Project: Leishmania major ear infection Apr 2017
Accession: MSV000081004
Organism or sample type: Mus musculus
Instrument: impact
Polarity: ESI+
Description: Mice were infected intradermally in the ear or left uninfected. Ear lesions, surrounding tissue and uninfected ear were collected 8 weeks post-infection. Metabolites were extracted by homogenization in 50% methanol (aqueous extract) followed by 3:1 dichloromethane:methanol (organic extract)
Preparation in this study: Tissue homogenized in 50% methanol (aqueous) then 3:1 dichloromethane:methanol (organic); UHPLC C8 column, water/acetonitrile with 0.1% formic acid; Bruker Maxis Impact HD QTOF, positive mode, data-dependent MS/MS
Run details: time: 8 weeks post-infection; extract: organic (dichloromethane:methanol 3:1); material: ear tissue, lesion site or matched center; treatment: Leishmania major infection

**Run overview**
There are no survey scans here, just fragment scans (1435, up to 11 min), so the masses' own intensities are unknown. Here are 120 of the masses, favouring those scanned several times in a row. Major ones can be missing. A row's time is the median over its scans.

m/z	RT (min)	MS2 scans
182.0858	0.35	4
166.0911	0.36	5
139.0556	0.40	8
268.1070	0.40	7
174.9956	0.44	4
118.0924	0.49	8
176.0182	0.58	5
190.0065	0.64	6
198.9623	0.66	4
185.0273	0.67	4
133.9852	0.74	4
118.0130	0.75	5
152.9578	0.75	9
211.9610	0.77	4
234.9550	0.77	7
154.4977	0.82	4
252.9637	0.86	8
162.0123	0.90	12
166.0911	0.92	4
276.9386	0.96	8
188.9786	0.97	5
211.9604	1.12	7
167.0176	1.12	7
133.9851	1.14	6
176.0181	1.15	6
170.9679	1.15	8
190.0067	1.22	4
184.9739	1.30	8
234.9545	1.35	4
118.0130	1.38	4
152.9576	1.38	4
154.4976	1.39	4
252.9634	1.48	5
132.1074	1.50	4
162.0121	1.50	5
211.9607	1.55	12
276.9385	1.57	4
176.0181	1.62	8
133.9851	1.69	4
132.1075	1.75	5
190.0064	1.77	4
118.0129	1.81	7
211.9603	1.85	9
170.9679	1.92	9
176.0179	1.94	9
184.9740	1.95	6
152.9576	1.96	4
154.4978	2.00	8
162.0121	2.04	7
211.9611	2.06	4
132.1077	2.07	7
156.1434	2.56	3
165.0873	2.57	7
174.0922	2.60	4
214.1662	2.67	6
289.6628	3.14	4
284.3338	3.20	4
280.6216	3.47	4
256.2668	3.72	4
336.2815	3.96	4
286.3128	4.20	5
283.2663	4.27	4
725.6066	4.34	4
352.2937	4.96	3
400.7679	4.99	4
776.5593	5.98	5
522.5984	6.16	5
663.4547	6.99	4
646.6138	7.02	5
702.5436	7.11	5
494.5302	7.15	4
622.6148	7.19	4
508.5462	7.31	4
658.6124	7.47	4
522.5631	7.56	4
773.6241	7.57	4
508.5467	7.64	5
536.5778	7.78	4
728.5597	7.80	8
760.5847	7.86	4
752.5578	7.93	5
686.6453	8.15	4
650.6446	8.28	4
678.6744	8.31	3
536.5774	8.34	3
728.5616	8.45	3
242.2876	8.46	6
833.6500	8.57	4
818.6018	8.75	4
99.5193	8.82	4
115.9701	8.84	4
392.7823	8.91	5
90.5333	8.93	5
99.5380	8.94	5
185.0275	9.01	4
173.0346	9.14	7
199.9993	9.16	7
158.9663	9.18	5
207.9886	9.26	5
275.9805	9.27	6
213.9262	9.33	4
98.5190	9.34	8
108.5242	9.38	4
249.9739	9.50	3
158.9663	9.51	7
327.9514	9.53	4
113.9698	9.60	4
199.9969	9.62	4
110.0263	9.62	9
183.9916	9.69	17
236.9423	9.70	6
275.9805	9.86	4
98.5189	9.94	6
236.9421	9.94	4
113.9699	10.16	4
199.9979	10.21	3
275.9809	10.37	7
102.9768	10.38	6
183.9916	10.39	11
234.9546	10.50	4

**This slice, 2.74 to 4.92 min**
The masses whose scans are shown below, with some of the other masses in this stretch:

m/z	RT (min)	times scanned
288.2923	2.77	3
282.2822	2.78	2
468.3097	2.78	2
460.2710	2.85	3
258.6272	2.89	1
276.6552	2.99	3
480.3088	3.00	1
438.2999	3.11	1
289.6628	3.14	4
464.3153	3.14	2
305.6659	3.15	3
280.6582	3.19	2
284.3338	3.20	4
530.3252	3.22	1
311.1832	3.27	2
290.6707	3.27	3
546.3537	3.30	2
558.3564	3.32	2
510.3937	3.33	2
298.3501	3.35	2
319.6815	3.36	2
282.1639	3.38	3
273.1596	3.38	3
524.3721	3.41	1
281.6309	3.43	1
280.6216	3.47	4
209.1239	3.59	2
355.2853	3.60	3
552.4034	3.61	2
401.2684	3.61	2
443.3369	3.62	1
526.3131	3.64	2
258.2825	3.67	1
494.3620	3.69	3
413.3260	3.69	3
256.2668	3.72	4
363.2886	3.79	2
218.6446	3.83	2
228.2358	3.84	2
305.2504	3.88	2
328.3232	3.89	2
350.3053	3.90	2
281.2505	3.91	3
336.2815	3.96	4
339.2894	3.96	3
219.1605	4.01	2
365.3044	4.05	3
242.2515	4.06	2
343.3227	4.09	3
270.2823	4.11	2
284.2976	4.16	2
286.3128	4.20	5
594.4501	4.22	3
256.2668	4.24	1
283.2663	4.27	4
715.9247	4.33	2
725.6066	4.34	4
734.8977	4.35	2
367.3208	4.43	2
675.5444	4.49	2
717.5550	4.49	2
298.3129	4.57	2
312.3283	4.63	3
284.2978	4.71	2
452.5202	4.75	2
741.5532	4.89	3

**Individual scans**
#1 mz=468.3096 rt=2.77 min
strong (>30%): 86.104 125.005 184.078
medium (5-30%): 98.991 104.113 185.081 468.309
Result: Ion formula C22H47NO7P+; adduct and structure open. Confidence 0.92.
Peaks:
  184.078 C12H10NO+
  468.309 C22H47NO7P+ (precursor)

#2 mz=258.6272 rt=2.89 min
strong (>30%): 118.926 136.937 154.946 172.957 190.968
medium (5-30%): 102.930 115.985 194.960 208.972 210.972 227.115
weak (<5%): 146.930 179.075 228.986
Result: Likely inorganic or metal-containing ion. Confidence 0.80.

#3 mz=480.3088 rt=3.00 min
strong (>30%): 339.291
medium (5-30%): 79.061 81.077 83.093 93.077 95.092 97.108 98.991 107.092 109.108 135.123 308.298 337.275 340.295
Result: LPE 18:1, C23H46NO7P, [M+H]+; lysophosphatidylethanolamine by its class-specific fragments.
Peaks:
  308.298 C20H38NO+
  337.275 C21H37O3+
  339.291 C21H39O3+

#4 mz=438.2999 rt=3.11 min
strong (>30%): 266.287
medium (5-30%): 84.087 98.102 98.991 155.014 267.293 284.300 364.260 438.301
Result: Ion C21H45NO6P+, likely [M+H]+ of C21H44NO6P; structure open. Confidence 0.93.
Peaks:
  266.287 C18H36N+
  364.260 C18H39NO4P+ (C3H6O2 lost)
  438.301 C21H45NO6P+ (precursor)

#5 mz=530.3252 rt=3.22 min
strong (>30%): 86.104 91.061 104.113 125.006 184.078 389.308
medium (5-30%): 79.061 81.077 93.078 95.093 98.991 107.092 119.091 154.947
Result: Formula only (level 4): ion C27H49NO7P+; adduct uncertain.
Peaks:
  184.078 C12H10NO+
  389.308 C25H41O3+

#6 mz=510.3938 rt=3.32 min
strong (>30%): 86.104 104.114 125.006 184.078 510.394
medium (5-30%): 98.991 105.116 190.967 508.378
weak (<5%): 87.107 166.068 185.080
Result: Ion formula C26H57NO6P+; adduct and structure open. Much of the strong signal is not assigned to this ion.

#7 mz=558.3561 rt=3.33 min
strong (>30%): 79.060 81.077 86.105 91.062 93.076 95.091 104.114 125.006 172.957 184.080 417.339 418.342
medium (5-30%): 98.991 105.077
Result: lysophosphatidylethanolamine; LPE 24:4; C29H52NO7P; [M+H]+.
Peaks:
  417.339 C27H45O3+

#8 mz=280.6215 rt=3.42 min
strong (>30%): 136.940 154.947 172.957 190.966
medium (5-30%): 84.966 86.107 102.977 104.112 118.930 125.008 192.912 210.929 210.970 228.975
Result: Likely inorganic or metal-containing ion. Confidence 0.80.

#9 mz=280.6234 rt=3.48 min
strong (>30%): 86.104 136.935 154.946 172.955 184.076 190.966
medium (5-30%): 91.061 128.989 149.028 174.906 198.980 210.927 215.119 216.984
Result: Likely inorganic or metal-containing ion. A better scan would help confirm this. Confidence 0.78.

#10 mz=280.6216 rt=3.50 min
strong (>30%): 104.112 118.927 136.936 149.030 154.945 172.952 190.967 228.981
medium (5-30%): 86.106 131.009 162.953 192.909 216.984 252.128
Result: Likely inorganic or metal-containing ion. A better scan would help confirm this. Confidence 0.78.

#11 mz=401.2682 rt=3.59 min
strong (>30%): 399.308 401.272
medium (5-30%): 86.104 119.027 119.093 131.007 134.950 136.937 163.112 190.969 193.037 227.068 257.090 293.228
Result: Best ion formula, uncertain: C25H37O4+. Much of the strong signal is not assigned to this ion.

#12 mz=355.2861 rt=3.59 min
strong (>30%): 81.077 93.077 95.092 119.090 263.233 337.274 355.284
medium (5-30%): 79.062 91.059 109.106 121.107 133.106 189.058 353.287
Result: Best ion formula, uncertain: C21H39O4+. A better scan would help confirm this. Much of the strong signal is not assigned to this ion.

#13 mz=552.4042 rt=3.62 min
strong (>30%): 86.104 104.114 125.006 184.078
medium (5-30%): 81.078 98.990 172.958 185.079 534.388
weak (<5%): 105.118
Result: Ion formula C28H59NO7P+; adduct and structure open. Much of the strong signal is not assigned to this ion.

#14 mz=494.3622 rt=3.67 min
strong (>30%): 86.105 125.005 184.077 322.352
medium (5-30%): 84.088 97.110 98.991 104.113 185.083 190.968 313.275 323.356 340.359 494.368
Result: Ion C25H53NO6P+, likely [M+H]+ of C25H52NO6P; structure open.

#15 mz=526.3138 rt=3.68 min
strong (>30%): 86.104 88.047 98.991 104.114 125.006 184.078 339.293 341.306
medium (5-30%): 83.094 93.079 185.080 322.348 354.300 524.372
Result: Ion formula C24H49NO9P+; adduct and structure open. Much of the strong signal is not assigned to this ion.

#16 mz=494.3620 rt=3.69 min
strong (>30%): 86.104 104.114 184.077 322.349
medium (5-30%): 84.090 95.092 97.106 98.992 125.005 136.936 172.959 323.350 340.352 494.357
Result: Best ion formula, uncertain: C25H53NO6P+. Much of the strong signal is not assigned to this ion.

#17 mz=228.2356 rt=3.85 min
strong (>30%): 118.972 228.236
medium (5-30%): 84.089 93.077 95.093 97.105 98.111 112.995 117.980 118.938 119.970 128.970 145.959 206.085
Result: Not annotated.

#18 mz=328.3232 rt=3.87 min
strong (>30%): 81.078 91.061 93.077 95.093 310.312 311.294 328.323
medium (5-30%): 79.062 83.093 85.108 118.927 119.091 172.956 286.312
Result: Best ion formula, uncertain: C20H42NO2+. A better scan would help confirm this.

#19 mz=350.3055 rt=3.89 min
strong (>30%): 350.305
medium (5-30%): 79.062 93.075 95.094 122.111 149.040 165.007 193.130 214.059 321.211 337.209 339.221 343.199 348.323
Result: Best ion formula, uncertain: C22H40NO2+. A better scan would help confirm this.

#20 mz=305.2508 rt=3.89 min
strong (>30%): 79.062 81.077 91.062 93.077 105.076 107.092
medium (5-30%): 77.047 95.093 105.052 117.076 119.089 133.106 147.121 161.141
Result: No confident match or formula.

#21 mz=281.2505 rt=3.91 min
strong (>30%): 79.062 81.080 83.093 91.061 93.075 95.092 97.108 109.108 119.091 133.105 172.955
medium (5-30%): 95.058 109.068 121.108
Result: Not annotated.

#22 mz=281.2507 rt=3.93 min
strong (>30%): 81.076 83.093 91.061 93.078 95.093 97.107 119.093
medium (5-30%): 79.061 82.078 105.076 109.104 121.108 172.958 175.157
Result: Unknown.

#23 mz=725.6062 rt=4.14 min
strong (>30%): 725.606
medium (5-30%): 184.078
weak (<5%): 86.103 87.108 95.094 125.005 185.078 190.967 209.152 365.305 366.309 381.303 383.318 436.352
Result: Best ion formula, uncertain: C45H82NaO5+.

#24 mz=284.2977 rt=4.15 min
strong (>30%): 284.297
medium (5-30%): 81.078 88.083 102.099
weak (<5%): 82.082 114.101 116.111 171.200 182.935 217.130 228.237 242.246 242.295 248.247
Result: Neutral losses: C4H8 to 228.237.

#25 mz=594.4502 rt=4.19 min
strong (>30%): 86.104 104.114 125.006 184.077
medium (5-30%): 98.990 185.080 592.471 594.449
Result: Best ion formula, uncertain: C31H65NO7P+. A better scan would help confirm this. Much of the strong signal is not assigned to this ion.

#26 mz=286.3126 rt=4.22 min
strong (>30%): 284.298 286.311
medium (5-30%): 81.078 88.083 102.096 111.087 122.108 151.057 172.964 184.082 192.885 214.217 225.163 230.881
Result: Ranked ion formulas (unconfirmed): C18H40NO+, score 0.10.

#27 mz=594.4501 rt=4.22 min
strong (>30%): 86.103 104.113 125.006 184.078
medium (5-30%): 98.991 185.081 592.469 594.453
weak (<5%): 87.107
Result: Best ion formula, uncertain: C31H65NO7P+. A better scan would help confirm this. Much of the strong signal is not assigned to this ion.

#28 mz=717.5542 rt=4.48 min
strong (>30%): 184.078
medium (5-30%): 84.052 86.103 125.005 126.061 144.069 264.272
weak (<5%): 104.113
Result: Best ion formula, uncertain: C39H78N2O7P+.
Peaks:
  184.078 C12H10NO+
  264.272 C18H34N+

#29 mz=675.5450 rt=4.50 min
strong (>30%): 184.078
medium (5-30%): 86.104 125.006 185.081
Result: [M+H]+ of SM 32:1;O2, C37H75N2O6P. A better scan would help confirm this. Confidence 0.92.
Peaks:
  184.078 C12H10NO+

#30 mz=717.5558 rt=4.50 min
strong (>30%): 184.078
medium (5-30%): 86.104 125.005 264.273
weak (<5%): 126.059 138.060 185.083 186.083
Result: Best ion formula, uncertain: C39H78N2O7P+.
Peaks:
  184.078 C12H10NO+

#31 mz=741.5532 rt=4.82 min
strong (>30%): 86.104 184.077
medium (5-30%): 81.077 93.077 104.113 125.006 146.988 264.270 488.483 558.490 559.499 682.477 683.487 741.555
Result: Best ion formula, uncertain: C39H79N2NaO7P+. Confidence 0.58.
Peaks:
  184.077 C12H10NO+
  264.270 C18H34N+
  682.477 C36H70NNaO7P+ (C3H9N lost)
  741.555 C39H79N2NaO7P+ (precursor)

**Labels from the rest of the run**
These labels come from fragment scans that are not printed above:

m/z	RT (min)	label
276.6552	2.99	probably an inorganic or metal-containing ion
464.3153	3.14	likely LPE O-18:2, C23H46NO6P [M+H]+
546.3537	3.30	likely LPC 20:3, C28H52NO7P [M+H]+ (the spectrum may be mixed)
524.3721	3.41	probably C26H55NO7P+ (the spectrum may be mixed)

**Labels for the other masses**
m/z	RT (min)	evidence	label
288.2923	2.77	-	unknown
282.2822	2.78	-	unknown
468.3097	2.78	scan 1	C22H47NO7P+
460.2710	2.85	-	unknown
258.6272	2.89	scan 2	probably an inorganic or metal-containing ion
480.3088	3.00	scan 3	LPE 18:1, C23H46NO7P [M+H]+
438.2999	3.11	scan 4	probably C21H44NO6P [M+H]+
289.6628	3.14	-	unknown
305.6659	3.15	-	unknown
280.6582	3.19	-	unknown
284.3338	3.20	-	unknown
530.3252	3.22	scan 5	C27H49NO7P+
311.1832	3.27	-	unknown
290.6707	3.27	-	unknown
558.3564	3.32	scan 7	LPE 24:4, C29H52NO7P [M+H]+
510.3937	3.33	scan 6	probably C26H57NO6P+ (the spectrum may be mixed)
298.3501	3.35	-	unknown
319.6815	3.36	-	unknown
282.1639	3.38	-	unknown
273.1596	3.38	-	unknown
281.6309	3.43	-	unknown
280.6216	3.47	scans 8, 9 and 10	probably an inorganic or metal-containing ion
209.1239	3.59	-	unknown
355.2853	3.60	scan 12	tentatively C21H39O4+ (the spectrum may be mixed)
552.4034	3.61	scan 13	probably C28H59NO7P+ (the spectrum may be mixed)
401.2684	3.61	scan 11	tentatively C25H37O4+ (the spectrum may be mixed)
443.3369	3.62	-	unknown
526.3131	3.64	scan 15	probably C24H49NO9P+ (the spectrum may be mixed)
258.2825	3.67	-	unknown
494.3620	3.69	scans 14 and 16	probably C25H52NO6P [M+H]+
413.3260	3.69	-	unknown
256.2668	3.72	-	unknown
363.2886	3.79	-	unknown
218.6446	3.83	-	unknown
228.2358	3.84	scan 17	unknown
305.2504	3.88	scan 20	unknown
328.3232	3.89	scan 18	tentatively C20H42NO2+
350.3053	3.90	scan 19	tentatively C22H40NO2+
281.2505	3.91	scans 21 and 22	unknown
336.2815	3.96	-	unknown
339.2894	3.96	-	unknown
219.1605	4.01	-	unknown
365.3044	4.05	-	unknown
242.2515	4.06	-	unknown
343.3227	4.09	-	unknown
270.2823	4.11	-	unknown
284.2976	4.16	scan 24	unknown
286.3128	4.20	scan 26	unknown
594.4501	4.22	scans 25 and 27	tentatively C31H65NO7P+ (the spectrum may be mixed)
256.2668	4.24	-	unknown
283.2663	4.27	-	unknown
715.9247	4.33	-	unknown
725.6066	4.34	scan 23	tentatively C45H82NaO5+
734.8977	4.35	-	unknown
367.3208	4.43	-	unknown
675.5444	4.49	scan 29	likely SM 32:1;O2, C37H75N2O6P [M+H]+
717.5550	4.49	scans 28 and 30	tentatively C39H78N2O7P+
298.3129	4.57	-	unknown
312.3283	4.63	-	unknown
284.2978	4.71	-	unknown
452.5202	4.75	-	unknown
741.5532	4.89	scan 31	tentatively C39H79N2NaO7P+